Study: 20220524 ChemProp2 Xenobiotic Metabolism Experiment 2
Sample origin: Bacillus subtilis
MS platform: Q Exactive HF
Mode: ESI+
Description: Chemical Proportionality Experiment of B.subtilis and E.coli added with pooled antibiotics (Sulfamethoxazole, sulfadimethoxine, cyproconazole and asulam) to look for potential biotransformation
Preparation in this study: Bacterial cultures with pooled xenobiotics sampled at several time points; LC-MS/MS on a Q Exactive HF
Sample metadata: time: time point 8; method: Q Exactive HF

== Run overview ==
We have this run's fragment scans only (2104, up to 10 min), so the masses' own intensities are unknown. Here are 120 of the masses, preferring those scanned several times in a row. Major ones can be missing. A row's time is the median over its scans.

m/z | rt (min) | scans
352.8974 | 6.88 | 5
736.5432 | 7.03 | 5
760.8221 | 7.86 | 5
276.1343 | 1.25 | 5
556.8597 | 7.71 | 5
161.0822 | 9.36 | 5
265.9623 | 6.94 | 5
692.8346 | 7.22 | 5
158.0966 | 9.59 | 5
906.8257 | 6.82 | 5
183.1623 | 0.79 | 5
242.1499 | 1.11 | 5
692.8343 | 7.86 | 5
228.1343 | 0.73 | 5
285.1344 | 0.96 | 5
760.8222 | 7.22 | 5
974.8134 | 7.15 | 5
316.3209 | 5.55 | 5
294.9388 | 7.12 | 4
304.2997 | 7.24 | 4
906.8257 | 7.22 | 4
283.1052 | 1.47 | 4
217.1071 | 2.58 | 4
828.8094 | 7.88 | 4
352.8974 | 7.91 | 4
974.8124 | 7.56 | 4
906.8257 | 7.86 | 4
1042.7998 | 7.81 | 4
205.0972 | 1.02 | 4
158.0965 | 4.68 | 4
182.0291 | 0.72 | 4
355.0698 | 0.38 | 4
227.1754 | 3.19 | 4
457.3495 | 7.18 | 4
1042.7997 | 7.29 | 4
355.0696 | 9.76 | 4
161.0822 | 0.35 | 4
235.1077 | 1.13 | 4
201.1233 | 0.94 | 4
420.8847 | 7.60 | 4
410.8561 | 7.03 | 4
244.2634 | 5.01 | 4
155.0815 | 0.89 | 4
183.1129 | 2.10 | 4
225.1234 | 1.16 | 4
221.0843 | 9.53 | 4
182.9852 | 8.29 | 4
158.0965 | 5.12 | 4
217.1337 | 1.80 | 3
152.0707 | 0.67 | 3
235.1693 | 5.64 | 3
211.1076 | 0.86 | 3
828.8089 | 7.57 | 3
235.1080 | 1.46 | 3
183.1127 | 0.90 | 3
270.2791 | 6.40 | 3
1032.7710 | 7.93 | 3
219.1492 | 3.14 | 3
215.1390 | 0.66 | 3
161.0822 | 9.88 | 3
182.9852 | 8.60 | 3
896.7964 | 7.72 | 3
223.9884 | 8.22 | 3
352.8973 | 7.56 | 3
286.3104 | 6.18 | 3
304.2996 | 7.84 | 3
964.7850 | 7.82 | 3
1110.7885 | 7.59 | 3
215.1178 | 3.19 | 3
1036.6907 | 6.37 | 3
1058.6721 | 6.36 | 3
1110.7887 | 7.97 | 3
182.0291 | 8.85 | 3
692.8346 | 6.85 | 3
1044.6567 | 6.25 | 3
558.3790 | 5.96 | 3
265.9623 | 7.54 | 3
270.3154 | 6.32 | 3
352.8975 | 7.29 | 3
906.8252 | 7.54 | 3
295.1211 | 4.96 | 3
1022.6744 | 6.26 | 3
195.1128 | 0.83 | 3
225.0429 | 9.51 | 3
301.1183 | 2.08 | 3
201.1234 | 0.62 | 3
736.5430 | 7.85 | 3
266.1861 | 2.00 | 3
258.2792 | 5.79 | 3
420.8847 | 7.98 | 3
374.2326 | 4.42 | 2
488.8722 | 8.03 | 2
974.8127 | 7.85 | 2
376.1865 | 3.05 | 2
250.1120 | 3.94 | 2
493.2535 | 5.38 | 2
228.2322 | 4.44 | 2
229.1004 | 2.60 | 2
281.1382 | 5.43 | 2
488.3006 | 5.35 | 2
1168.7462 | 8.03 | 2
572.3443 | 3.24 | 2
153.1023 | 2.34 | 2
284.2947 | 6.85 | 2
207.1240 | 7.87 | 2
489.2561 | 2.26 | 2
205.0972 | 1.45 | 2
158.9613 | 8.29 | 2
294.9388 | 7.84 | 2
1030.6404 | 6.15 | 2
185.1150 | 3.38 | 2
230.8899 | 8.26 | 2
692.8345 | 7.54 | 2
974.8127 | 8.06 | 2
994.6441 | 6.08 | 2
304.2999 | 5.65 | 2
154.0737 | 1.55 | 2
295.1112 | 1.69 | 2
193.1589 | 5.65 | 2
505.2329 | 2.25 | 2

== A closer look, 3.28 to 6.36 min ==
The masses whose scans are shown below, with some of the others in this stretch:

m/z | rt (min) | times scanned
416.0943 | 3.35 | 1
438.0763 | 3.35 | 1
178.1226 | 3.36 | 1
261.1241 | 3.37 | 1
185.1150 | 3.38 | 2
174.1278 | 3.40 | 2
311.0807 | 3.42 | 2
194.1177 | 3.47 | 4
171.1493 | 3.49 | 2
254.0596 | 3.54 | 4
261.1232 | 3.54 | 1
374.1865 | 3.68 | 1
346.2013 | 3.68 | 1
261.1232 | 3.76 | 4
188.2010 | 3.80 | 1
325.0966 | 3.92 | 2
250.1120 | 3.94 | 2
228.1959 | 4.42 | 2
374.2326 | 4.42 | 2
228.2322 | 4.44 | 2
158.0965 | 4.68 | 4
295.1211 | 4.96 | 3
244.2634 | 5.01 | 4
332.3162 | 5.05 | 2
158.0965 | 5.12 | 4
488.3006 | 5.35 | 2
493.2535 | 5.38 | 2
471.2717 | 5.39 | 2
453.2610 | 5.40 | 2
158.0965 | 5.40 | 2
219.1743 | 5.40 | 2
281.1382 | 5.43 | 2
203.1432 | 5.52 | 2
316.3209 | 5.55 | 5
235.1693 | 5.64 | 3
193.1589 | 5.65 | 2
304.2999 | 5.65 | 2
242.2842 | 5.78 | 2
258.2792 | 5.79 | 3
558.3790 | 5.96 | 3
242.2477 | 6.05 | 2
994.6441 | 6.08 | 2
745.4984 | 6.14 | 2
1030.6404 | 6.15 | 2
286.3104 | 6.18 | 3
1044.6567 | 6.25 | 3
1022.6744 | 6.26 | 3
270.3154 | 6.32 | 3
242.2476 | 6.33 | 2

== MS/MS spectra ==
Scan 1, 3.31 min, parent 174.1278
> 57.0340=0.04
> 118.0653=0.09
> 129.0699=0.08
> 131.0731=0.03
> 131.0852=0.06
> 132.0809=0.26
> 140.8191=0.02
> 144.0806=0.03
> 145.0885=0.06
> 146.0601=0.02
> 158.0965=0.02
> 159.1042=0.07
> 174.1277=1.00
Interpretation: Formula C12H15N, ion [M+H]+. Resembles 2,2,4-Trimethyl-1,2-dihydroquinoline (CC1=CC(C)(C)Nc2ccccc21) but not peak for peak; possibly an isomer. Class: Quinolines and derivatives.
Peak assignments:
  118.0653 = C8H8N+
  132.0809 = C9H10N+
  144.0806 = C10H10N+
  145.0885 = C10H11N+•
  158.0965 = C11H12N+
  159.1042 = C11H13N+•
  174.1277 = C12H16N+ precursor

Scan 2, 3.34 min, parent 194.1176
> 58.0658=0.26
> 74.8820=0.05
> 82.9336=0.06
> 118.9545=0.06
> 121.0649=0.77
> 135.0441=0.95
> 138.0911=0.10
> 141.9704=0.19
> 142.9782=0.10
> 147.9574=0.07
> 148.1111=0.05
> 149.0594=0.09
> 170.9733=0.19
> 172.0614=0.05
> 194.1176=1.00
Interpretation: C11H16NO2+; most likely C11H15NO2 as [M+H]+. No structure assigned.
Peak assignments:
  58.0658 = C3H8N+
  121.0649 = C8H9O+
  135.0441 = C8H7O2+
  138.0911 = C8H12NO+
  149.0594 = C9H9O2+
  194.1176 = C11H16NO2+ precursor

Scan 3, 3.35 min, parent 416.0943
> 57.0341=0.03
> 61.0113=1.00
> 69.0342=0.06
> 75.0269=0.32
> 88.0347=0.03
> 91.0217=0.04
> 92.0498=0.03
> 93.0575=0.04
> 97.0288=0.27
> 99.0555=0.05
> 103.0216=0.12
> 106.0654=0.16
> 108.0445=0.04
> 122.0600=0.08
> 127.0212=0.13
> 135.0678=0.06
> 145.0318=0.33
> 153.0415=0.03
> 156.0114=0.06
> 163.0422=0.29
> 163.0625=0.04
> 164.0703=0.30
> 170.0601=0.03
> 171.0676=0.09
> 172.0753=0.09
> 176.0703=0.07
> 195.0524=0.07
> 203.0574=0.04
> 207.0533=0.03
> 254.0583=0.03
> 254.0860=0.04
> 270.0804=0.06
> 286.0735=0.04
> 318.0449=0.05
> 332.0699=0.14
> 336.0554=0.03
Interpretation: C16H22N3O6S2+; most likely C16H21N3O6S2 as [M+H]+. No structure assigned.
Peak assignments:
  61.0113 = C2H5S+
  69.0342 = C4H5O+
  75.0269 = C3H7S+
  91.0217 = C3H7OS+
  97.0288 = C5H5O2+
  99.0555 = C4H7N2O+
  103.0216 = C4H7OS+
  106.0654 = C7H8N+
  108.0445 = C6H6NO+
  122.0600 = C7H8NO+
  127.0212 = C6H7OS+
  145.0318 = C6H9O2S+
  156.0114 = C6H6NO2S+
  163.0422 = C6H11O3S+
  164.0703 = C9H10NO2+
  172.0753 = C11H10NO+
  176.0703 = C10H10NO2+
  270.0804 = C12H16NO4S+
  332.0699 = C15H14N3O4S+
Chance of each structure for C16H21N3O6S2 [M+H]+:
  0.17 CSCC1OC(Nc2ccc(S(=O)(=O)Nc3cc(C)on3)cc2)C(O)C1O (in silico)
  0.83 not listed

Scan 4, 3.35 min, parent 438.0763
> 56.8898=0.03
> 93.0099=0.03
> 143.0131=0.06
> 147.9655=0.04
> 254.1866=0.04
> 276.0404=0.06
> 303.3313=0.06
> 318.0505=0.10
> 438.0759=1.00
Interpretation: Comes out with scan 3, and together they fit one molecule, C16H21N3O6S2, as [M+H]+ there and [M+Na]+ here. The ion is then C16H21N3NaO6S2+.

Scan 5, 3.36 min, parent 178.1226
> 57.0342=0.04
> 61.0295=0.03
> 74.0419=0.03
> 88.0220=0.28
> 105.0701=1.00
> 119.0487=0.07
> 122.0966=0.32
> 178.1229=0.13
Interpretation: [M+H]+ of C11H15NO, probably N-Phenethylpropionamide, CCC(=O)NCCc1ccccc1. Likely class: Benzene and substituted derivatives.
Peak assignments:
  105.0701 = C8H9+
  119.0487 = C8H7O+
  122.0966 = C8H12N+
  178.1229 = C11H16NO+ precursor
Chance of each structure for C11H15NO [M+H]+:
  0.76 N-Phenethylpropionamide, CCC(=O)NCCc1ccccc1
  0.24 not listed

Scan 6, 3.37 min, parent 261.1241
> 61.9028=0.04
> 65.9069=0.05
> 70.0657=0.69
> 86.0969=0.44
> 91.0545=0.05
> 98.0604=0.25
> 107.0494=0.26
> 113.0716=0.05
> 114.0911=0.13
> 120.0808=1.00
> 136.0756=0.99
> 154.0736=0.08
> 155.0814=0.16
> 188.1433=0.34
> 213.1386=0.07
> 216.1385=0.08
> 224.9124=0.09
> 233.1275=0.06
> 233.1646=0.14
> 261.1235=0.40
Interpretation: [M+H]+ of C14H16N2O3; probably cyclo(tyrosyl-prolyl), O=C1NC(Cc2ccc(O)cc2)C(=O)N2CCCC12 or a near isomer. Likely class: Carboxylic acids and derivatives.
Peak assignments:
  70.0657 = C4H8N+
  86.0969 = C5H12N+
  91.0545 = C7H7+
  98.0604 = C5H8NO+
  107.0494 = C7H7O+
  113.0716 = C5H9N2O+
  114.0911 = C6H12NO+
  120.0808 = C8H10N+
  136.0756 = C8H10NO+
  155.0814 = C7H11N2O2+
  261.1235 = C14H17N2O3+ precursor

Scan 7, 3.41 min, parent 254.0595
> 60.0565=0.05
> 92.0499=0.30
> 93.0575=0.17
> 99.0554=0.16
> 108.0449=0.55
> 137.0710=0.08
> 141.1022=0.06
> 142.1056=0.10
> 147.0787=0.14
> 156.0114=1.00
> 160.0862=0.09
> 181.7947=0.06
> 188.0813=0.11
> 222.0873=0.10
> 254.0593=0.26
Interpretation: C10H12N3O3S+; most likely C10H11N3O3S as [M+H]+. No structure assigned. Likely class: Benzene and substituted derivatives.
Peak assignments:
  92.0499 = C6H6N+
  93.0575 = C6H7N+•
  99.0554 = C4H7N2O+
  108.0449 = C6H6NO+
  137.0710 = C7H9N2O+
  147.0787 = C8H9N3+•
  156.0114 = C6H6NO2S+
  160.0862 = C9H10N3+
  188.0813 = C10H10N3O+
  222.0873 = C10H12N3O3+
  254.0593 = C10H12N3O3S+ precursor

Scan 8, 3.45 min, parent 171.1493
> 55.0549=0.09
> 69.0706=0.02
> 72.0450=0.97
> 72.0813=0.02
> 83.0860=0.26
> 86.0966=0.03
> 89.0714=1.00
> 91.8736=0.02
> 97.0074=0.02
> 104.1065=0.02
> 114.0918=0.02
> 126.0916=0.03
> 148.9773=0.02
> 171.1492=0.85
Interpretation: C9H19N2O+; most likely C9H18N2O as [M+H]+. No structure assigned.
Peak assignments:
  55.0549 = C4H7+
  72.0450 = C3H6NO+
  83.0860 = C6H11+
  89.0714 = C3H9N2O+
  171.1492 = C9H19N2O+ precursor
Chance of each structure for C9H18N2O [M+H]+:
  0.28 3-Cyclohexyl-1,1-dimethylurea, CN(C)C(=O)NC1CCCCC1
  0.72 not listed

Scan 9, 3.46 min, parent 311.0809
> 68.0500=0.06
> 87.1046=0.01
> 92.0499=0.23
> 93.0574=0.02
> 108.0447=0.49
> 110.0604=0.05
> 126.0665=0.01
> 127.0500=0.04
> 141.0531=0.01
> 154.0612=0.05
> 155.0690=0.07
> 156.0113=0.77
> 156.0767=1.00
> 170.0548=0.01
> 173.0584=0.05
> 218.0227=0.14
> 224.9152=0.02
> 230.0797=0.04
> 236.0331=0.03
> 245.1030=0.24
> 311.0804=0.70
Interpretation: Level 2: Sulfadimethoxine | C12H14N4O4S | [M+H]+ | COc1cc(NS(=O)(=O)c2ccc(N)cc2)nc(OC)n1 Alternative with the same formula: Sulfadoxine (COc1ncnc(NS(=O)(=O)c2ccc(N)cc2)c1OC). Belongs to Benzenoids / Benzene and substituted derivatives.
Peak assignments:
  68.0500 = C4H6N+
  92.0499 = C6H6N+
  108.0447 = C6H6NO+
  110.0604 = C6H8NO+
  126.0665 = C5H8N3O+
  127.0500 = C5H7N2O2+
  154.0612 = C6H8N3O2+
  156.0113 = C6H6NO2S+
  156.0767 = C6H10N3O2+
  218.0227 = C6H8N3O4S+
  245.1030 = C12H13N4O2+
  311.0804 = C12H15N4O4S+ precursor

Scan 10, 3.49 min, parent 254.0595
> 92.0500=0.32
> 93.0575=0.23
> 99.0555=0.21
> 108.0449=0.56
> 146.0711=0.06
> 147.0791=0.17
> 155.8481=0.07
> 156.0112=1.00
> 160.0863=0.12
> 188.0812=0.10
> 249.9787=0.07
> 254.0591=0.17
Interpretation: C10H12N3O3S+; most likely C10H11N3O3S as [M+H]+. No structure assigned. Likely class: Benzene and substituted derivatives.
Peak assignments:
  92.0500 = C6H6N+
  93.0575 = C6H7N+•
  99.0555 = C4H7N2O+
  108.0449 = C6H6NO+
  146.0711 = C8H8N3+
  147.0791 = C8H9N3+•
  156.0112 = C6H6NO2S+
  160.0863 = C9H10N3+
  188.0812 = C10H10N3O+
  254.0591 = C10H12N3O3S+ precursor

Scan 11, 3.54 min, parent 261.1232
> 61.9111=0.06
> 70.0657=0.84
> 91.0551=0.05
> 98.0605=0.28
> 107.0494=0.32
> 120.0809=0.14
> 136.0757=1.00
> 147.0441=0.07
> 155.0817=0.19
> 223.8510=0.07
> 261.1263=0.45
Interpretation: [M+H]+ of cyclo(tyrosyl-prolyl) (C14H16N2O3); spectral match. c1cc(O)ccc1CC1N=C(O)C2CCCN2C1=O. Class: Carboxylic acids and derivatives.
Peak assignments:
  70.0657 = C4H8N+ pyrrolinium (proline/pyrrolidine immonium)
  98.0605 = C5H8NO+
  107.0494 = C7H7O+ hydroxybenzyl
  136.0757 = C8H10NO+ tyrosine immonium
  147.0441 = C9H7O2+
  155.0817 = C7H11N2O2+
  261.1263 = C14H17N2O3+ precursor

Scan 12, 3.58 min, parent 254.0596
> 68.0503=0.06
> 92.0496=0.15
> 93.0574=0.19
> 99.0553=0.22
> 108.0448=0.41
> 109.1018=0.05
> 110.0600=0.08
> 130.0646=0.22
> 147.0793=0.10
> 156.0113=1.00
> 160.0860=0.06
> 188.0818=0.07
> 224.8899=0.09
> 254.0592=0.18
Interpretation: C10H12N3O3S+; most likely C10H11N3O3S as [M+H]+. No structure assigned. Likely class: Benzene and substituted derivatives.
Peak assignments:
  68.0503 = C4H6N+
  92.0496 = C6H6N+
  93.0574 = C6H7N+•
  99.0553 = C4H7N2O+
  108.0448 = C6H6NO+
  110.0600 = C6H8NO+
  130.0646 = C9H8N+
  147.0793 = C8H9N3+•
  156.0113 = C6H6NO2S+
  188.0818 = C10H10N3O+
  254.0592 = C10H12N3O3S+ precursor

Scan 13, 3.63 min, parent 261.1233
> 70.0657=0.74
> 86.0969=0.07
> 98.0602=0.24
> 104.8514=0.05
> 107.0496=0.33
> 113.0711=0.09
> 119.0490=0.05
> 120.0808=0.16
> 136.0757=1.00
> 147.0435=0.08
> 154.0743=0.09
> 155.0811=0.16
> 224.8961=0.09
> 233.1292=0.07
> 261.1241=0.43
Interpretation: Neutral formula C14H16N2O3 ([M+H]+); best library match cyclo(tyrosyl-prolyl), SMILES O=C1C(Cc2ccc(O)cc2)N=C(O)C2CCCN12. Belongs to Organic acids and derivatives > Carboxylic acids and derivatives.
Peak assignments:
  70.0657 = C4H8N+ pyrrolinium (proline/pyrrolidine immonium)
  98.0602 = C5H8NO+
  107.0496 = C7H7O+ hydroxybenzyl
  113.0711 = C5H9N2O+
  119.0490 = C8H7O+
  136.0757 = C8H10NO+ tyrosine immonium
  147.0435 = C9H7O2+
  155.0811 = C7H11N2O2+
  233.1292 = C13H17N2O2+
  261.1241 = C14H17N2O3+ precursor

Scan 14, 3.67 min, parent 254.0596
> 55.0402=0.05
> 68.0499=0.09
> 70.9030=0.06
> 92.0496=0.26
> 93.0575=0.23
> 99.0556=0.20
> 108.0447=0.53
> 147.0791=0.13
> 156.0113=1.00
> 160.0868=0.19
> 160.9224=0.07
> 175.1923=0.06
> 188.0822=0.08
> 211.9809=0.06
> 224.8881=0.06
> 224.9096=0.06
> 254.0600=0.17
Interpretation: C10H12N3O3S+; most likely C10H11N3O3S as [M+H]+. No structure assigned. Likely class: Benzene and substituted derivatives.
Peak assignments:
  68.0499 = C4H6N+
  92.0496 = C6H6N+
  93.0575 = C6H7N+•
  99.0556 = C4H7N2O+
  108.0447 = C6H6NO+
  147.0791 = C8H9N3+•
  156.0113 = C6H6NO2S+
  160.0868 = C9H10N3+
  188.0822 = C10H10N3O+
  254.0600 = C10H12N3O3S+ precursor

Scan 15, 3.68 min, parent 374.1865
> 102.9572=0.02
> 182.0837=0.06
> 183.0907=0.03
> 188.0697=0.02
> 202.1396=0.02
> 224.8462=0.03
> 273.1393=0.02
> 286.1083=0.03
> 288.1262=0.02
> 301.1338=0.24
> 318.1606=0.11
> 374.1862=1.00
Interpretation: C23H24N3O2+; most likely C23H23N3O2 as [M+H]+. No structure assigned.
Peak assignments:
  182.0837 = C12H10N2+•
  273.1393 = C19H17N2+
  301.1338 = C20H17N2O+
  318.1606 = C20H20N3O+
  374.1862 = C23H24N3O2+ precursor

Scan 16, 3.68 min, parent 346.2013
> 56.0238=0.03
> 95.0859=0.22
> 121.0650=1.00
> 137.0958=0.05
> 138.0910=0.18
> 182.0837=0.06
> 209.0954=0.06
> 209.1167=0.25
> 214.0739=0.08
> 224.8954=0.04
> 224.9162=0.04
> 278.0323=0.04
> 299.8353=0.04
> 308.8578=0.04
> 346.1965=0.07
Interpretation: Ion formula C20H28NO4+; adduct and structure open.
Peak assignments:
  95.0859 = C7H11+
  121.0650 = C8H9O+
  137.0958 = C9H13O+
  138.0910 = C8H12NO+
  209.1167 = C12H17O3+

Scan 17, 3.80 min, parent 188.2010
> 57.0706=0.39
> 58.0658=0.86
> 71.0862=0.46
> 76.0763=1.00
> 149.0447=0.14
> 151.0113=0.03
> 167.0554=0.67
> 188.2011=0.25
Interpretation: C11H26NO+; most likely C11H25NO as [M+H]+. No structure assigned.
Peak assignments:
  57.0706 = C4H9+
  58.0658 = C3H8N+
  71.0862 = C5H11+
  76.0763 = C3H10NO+
  188.2011 = C11H26NO+ precursor
Chance of each structure for C11H25NO [M+H]+:
  0.26 CCCCC(CC)COCCCN
  0.12 3-(octan-3-ylamino)propan-1-ol, CCCCCC(CC)NCCCO
  0.09 CCCCCC(CC)NCC(C)O (in silico)
  0.53 not listed

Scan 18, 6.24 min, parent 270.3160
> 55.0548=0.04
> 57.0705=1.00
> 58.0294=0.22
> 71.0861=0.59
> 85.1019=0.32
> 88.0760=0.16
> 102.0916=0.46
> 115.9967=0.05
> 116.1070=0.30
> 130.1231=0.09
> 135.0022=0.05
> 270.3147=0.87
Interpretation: No formula scored well. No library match.

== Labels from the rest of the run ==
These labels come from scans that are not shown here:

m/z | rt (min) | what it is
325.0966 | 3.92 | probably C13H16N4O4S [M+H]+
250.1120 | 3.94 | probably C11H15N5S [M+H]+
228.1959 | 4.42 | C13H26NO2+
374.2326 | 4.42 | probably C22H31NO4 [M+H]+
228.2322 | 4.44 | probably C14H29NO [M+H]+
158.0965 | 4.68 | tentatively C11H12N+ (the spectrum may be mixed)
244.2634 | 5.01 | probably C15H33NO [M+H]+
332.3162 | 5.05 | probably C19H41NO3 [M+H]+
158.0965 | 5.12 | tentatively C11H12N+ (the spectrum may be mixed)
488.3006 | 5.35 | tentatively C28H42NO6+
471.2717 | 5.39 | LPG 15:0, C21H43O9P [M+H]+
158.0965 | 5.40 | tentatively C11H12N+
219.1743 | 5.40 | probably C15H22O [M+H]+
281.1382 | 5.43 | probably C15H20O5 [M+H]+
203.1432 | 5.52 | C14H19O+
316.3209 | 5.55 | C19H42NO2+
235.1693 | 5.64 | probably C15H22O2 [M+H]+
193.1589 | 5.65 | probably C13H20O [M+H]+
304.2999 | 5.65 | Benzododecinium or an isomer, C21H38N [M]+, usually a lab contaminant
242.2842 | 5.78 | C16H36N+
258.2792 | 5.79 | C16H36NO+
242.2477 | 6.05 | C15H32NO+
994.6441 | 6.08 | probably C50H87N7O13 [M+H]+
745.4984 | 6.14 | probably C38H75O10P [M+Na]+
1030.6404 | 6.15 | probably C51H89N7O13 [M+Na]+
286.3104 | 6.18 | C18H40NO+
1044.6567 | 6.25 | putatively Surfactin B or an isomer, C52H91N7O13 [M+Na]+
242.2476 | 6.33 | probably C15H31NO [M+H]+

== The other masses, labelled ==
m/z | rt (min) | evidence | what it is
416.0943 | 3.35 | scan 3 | probably C16H21N3O6S2 [M+H]+
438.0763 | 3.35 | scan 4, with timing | probably [M+Na]+ of the molecule that gives 416.0943 (C16H21N3O6S2)
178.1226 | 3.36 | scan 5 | likely N-Phenethylpropionamide, C11H15NO [M+H]+
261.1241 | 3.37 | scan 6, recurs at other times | likely cyclo(tyrosyl-prolyl) or an isomer, C14H16N2O3 [M+H]+ (perhaps background, or a peak's tail)
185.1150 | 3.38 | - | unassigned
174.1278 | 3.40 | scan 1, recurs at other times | tentatively 2,2,4-Trimethyl-1,2-dihydroquinoline or an isomer, C12H15N [M+H]+, usually a lab contaminant (perhaps background, or a peak's tail)
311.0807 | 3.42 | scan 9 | putatively Sulfadimethoxine or an isomer, C12H14N4O4S [M+H]+, often an added standard
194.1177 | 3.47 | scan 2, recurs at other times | probably C11H15NO2 [M+H]+ (perhaps background, or a peak's tail)
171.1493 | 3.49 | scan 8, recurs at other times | probably C9H18N2O [M+H]+ (perhaps background, or a peak's tail)
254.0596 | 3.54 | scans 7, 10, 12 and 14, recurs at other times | probably C10H11N3O3S [M+H]+ (perhaps background, or a peak's tail)
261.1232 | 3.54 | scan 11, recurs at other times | putatively cyclo(tyrosyl-prolyl), C14H16N2O3 [M+H]+ (perhaps background, or a peak's tail)
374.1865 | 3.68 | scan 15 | probably C23H23N3O2 [M+H]+
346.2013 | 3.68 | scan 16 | C20H28NO4+
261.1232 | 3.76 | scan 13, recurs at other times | putatively cyclo(tyrosyl-prolyl), C14H16N2O3 [M+H]+ (perhaps background, or a peak's tail)
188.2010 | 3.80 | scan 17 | probably C11H25NO [M+H]+
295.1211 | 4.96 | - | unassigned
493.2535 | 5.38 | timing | probably [M+Na]+ of the molecule that gives 471.2717 (LPG 15:0)
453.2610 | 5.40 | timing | probably [M+H-H2O]+ of the molecule that gives 471.2717 (LPG 15:0)
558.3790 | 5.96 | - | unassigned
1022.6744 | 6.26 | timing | probably [M+H]+ of the molecule that gives 1044.6567 (putatively Surfactin B or an isomer)
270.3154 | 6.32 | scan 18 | unassigned

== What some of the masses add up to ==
- At 3.35 min, 2 masses probably come from one molecule, C16H21N3O6S2: 416.0943 [M+H]+ and 438.0763 [M+Na]+.
- At 5.39 min, 3 masses probably come from one molecule, LPG 15:0 (C21H43O9P): 471.2717 [M+H]+, 493.2535 [M+Na]+ and 453.2610 [M+H-H2O]+.
- At 6.25 min, 2 masses probably come from one molecule, putatively Surfactin B or an isomer (C52H91N7O13): 1044.6567 [M+Na]+ and 1022.6744 [M+H]+.